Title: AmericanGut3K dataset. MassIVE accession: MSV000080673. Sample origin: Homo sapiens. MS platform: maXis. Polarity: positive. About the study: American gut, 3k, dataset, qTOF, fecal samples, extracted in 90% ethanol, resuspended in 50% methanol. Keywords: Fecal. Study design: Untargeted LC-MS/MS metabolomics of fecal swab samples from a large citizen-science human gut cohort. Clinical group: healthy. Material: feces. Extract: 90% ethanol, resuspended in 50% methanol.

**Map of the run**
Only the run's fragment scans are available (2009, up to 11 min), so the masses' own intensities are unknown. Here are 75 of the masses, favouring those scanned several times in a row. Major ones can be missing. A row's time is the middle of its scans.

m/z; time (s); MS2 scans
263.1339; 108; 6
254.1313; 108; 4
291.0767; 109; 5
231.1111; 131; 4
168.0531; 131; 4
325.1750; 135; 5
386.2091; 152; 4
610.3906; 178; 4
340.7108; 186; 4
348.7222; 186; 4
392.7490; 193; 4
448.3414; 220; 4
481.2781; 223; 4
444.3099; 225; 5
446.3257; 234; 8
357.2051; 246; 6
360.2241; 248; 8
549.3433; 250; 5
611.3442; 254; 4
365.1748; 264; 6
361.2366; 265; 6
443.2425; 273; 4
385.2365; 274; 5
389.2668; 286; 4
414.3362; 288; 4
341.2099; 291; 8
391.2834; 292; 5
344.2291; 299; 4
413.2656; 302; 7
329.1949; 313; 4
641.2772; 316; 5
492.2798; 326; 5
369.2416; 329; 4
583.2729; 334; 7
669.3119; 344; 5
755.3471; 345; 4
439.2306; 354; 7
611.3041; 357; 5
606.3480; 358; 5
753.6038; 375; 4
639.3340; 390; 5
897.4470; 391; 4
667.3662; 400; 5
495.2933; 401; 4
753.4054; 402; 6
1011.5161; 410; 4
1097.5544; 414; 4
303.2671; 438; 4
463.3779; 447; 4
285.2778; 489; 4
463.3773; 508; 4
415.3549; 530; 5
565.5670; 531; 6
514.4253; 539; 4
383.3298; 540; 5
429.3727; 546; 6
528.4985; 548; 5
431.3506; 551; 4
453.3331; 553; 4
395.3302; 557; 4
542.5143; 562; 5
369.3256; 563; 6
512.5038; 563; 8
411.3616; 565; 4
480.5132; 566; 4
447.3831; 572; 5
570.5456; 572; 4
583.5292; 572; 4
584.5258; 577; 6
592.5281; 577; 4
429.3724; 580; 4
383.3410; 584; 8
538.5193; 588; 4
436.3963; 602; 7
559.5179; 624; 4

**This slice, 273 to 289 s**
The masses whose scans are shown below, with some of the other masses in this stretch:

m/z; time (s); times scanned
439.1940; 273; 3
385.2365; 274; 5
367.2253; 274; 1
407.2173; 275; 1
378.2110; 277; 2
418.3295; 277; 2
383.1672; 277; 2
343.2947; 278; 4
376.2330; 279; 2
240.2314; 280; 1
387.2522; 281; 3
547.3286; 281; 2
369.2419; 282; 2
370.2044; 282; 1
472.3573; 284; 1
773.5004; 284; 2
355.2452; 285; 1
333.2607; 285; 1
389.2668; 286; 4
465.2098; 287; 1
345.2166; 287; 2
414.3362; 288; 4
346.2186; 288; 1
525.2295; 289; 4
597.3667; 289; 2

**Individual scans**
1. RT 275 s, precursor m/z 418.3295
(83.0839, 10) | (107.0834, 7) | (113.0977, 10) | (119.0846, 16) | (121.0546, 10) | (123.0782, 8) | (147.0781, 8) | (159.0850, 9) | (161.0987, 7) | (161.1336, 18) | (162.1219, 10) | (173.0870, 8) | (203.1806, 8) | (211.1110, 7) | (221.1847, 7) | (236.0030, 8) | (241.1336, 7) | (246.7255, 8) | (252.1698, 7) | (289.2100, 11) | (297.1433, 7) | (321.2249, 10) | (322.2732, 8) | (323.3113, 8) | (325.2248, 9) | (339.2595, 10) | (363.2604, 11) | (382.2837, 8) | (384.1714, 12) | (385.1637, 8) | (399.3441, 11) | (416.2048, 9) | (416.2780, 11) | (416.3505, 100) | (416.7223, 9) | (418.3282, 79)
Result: Fragments with one fitting formula: 162.1219 C6H16N3O2+, 119.0846 C9H11+, 83.0839 C6H11+.

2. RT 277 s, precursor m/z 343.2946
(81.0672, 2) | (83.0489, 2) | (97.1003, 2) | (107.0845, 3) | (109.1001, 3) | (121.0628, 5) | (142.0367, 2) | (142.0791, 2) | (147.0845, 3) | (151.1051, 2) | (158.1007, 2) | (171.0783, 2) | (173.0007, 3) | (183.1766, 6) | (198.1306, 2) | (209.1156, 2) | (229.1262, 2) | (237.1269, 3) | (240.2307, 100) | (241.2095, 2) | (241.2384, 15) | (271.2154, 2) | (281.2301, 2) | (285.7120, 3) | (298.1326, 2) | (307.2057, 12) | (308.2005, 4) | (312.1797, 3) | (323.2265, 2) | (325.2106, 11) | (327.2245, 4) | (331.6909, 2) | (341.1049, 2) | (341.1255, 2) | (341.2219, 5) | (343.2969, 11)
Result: The ion is C19H39N2O3+. Confidence 0.99. Class: Carboxylic acids and derivatives.
Assigned peaks:
- 240.2307 C15H30NO+ loss of C4H9NO2
- 121.0628 C8H9O+

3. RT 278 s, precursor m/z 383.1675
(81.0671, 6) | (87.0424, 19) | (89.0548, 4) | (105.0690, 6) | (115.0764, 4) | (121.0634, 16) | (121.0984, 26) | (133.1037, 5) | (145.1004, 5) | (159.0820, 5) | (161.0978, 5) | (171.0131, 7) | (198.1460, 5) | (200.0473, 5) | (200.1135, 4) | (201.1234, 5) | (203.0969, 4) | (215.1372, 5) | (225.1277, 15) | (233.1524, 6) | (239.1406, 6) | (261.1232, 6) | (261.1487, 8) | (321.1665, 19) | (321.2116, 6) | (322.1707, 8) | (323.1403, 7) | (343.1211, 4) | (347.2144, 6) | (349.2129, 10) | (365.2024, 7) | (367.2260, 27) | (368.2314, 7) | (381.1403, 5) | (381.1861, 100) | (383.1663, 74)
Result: Ion formula probably C17H28NaO8+. This scan alone may not settle the call.

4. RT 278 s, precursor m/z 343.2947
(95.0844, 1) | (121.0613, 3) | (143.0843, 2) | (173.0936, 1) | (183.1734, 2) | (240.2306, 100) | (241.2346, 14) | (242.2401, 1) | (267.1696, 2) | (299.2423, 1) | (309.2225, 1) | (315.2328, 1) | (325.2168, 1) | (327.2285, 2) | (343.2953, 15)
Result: The ion is C19H39N2O3+. Confidence 1.00. Class: Carboxylic acids and derivatives.
Assigned peaks:
- 343.2953 precursor
- 240.2306 C15H30NO+ loss of C4H9NO2

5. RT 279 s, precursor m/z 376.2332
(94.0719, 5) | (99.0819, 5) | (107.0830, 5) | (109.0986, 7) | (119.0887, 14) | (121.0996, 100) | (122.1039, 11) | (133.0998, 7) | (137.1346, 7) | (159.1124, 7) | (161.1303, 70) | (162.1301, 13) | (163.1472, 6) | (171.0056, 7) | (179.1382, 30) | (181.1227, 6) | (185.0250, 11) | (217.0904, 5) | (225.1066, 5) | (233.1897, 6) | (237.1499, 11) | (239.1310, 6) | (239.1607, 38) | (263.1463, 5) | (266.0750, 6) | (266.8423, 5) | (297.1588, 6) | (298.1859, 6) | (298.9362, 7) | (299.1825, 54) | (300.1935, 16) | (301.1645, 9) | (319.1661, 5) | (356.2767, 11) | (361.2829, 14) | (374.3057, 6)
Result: Ion C18H34NO7+, likely [M+NH4]+ of C18H30O7; structure open. Confidence 0.94.
Assigned peaks:
- 299.1825 C16H27O5+ loss of C2H7NO2
- 263.1463 C12H23O6+ loss of C6H11NO
- 239.1607 C14H23O3+ loss of C4H11NO4
- 163.1472 C12H19+
- 161.1303 C12H17+
- 133.0998 C10H13+
- 121.0996 C9H13+

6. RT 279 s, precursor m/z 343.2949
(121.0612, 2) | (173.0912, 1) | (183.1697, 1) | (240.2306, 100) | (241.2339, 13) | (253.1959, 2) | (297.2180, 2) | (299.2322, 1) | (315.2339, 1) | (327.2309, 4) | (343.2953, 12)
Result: The ion is C19H39N2O3+. Confidence 1.00. Class: Carboxylic acids and derivatives.
Assigned peaks:
- 343.2953 precursor
- 240.2306 C15H30NO+ loss of C4H9NO2

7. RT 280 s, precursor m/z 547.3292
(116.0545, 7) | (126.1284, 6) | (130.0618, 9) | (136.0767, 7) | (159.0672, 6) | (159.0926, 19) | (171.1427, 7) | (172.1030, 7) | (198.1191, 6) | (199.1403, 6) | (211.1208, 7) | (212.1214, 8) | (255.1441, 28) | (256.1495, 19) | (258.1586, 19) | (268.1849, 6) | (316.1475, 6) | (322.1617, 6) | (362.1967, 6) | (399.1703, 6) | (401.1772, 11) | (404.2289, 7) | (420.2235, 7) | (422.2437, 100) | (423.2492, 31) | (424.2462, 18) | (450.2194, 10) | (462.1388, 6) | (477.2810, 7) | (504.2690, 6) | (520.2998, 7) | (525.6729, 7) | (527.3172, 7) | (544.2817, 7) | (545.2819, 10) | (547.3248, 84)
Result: Ion formula probably C32H43N4O4+. Confidence 0.68. Class: Tetrapyrroles and derivatives. This scan alone may not settle the call.
Assigned peaks:
- 547.3248 precursor
- 477.2810 C28H37N4O3+ loss of C4H6O
- 422.2437 C30H32NO+
- 420.2235 C25H30N3O3+ loss of C7H13NO
- 404.2289 C25H30N3O2+ loss of C7H13NO2
- 258.1586 C15H20N3O+
- 256.1495 C11H20N4O3+•
- 211.1208 C14H15N2+

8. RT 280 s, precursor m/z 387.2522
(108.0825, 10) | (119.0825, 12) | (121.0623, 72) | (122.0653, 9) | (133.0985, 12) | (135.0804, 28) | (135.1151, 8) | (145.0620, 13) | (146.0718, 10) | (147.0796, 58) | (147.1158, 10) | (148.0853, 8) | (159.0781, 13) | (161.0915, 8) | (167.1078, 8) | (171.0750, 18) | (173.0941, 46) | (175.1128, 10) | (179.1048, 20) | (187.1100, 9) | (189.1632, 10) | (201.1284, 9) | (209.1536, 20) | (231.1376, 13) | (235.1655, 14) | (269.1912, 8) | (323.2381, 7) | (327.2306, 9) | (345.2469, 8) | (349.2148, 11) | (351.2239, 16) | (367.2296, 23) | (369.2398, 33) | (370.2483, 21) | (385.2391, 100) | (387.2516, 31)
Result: The ion is C24H35O4+. This scan alone may not settle the call.

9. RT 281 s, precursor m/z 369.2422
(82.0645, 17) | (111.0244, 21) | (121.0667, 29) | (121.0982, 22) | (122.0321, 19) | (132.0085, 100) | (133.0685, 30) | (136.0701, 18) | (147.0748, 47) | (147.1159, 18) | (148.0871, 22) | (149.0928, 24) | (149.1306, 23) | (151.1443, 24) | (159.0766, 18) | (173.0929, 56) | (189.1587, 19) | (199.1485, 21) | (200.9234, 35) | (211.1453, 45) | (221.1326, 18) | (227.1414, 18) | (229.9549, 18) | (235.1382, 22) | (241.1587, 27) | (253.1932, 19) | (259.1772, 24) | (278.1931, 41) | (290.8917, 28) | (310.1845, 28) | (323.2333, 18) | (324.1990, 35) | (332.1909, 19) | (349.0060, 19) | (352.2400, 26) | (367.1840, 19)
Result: Ion formula probably C24H33O3+. Some main peaks are unassigned, so the spectrum may be mixed.

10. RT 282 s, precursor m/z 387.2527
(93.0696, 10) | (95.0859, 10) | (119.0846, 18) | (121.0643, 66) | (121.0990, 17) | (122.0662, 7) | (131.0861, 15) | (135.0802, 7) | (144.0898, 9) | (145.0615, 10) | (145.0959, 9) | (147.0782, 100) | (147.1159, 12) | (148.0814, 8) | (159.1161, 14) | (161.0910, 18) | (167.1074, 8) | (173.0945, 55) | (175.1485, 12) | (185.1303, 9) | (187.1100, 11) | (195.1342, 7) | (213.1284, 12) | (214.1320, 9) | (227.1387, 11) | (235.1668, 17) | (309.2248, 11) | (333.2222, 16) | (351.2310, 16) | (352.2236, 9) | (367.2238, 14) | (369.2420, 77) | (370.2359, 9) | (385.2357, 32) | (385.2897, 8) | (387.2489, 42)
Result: Ion C24H35O4+, likely [M+H]+ of C24H34O4; structure open. Confidence 0.92. Class: Steroids and steroid derivatives.
Assigned peaks:
- 387.2489 precursor
- 235.1668 C15H23O2+ loss of C9H12O2
- 187.1100 C13H15O+
- 185.1303 C14H17+
- 173.0945 C12H13O+
- 159.1161 C12H15+
- 147.1159 C11H15+
- 147.0782 C10H11O+
- 135.0802 C9H11O+
- 121.0990 C9H13+
- 121.0643 C8H9O+
- 119.0846 C9H11+
- 93.0696 C7H9+

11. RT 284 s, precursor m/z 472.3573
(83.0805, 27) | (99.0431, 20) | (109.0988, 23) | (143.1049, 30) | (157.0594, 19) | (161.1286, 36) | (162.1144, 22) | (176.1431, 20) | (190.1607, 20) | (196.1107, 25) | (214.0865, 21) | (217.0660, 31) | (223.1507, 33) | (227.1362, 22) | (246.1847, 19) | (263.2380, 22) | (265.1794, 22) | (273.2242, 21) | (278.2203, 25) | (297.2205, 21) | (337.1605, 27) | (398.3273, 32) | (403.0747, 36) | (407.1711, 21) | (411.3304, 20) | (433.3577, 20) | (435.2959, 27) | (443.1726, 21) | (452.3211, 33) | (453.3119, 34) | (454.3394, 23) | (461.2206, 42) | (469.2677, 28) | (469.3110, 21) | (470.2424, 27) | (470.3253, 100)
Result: Unknown.

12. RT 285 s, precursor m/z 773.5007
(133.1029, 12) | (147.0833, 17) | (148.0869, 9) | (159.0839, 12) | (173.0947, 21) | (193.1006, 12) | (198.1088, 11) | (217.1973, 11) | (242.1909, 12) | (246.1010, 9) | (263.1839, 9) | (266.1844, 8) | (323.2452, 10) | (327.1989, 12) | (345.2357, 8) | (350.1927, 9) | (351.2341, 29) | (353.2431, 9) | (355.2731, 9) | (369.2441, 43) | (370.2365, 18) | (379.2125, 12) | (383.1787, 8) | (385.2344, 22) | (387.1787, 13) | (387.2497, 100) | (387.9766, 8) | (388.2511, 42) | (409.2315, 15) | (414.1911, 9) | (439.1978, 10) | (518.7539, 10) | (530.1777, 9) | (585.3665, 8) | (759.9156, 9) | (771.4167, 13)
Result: Appears at about the same time as scan 10, and the two masses fit one molecule, C24H34O4, as [M+H]+ there and [2M+H]+ here. The ion is then C48H69O8+.
Assigned peaks:
- 409.2315 C26H33O4+
- 387.2497 C24H35O4+
- 387.1787 C22H27O6+
- 385.2344 C24H33O4+
- 369.2441 C17H37O8+
- 353.2431 C24H33O2+
- 351.2341 C17H35O7+
- 327.1989 C14H31O8+
- 263.1839 C13H27O5+
- 193.1006 C15H13+
- 173.0947 C12H13O+

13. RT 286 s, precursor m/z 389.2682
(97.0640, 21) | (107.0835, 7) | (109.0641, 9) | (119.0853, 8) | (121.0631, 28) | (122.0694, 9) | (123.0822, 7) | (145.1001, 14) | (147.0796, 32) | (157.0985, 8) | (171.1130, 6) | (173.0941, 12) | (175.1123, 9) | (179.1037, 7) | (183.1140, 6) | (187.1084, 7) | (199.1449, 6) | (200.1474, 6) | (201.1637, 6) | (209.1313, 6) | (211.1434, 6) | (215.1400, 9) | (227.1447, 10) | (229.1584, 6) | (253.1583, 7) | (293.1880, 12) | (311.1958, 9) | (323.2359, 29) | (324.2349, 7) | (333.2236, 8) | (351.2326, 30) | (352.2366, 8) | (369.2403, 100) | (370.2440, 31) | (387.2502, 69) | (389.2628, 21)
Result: Ion C24H37O4+, likely [M+H]+ of C24H36O4; structure open.

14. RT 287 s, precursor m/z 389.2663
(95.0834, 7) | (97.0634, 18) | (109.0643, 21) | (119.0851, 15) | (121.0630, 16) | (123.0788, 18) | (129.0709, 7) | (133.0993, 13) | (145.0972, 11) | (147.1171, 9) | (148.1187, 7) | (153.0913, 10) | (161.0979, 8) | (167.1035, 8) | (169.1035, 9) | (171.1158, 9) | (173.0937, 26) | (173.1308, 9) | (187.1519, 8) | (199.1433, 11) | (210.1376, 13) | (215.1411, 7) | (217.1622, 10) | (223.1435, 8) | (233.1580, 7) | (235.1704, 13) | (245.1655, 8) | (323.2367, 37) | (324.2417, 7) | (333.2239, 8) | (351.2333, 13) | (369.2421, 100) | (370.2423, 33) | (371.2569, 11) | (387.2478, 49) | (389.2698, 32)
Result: Ion C24H37O4+, likely [M+H]+ of C24H36O4; structure open.

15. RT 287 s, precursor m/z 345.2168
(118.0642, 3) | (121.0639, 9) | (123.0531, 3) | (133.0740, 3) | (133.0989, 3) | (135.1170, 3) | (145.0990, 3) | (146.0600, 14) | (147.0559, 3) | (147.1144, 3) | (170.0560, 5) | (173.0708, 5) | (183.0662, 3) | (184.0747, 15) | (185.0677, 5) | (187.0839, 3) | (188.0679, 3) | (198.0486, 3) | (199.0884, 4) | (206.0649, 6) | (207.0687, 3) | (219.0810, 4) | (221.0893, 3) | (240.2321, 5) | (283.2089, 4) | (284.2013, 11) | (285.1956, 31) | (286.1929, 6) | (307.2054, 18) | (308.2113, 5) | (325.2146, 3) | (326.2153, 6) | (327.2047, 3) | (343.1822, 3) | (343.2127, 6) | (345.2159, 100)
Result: Mass differences fit H2O to 327.2047. Fragments with one fitting formula: 145.0990 C11H13+, 133.0740 C8H9N2+, 118.0642 C8H8N+.

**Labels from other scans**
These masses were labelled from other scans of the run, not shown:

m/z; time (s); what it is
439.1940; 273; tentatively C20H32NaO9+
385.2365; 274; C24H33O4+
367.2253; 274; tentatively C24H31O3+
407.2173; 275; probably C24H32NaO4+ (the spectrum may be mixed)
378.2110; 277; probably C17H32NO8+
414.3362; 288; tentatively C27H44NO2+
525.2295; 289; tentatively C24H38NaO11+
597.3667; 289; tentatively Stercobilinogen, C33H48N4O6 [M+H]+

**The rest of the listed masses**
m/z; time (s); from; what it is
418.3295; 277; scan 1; unknown
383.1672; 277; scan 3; tentatively C17H28NaO8+
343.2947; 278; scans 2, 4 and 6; C19H39N2O3+
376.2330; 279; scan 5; probably C18H30O7 [M+NH4]+
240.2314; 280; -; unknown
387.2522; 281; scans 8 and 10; probably C24H34O4 [M+H]+
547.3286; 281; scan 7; tentatively C32H43N4O4+
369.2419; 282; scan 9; tentatively C24H33O3+ (the spectrum may be mixed)
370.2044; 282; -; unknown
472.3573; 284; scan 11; unknown
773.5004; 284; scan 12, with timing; probably [2M+H]+ of the molecule that gives 387.2522 (C24H34O4)
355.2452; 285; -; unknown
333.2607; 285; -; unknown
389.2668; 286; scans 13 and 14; probably C24H36O4 [M+H]+
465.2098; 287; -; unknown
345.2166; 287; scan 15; unknown
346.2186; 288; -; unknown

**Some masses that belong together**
- At 281 s, 2 masses probably come from one molecule, C24H34O4: 387.2522 [M+H]+ and 773.5004 [2M+H]+.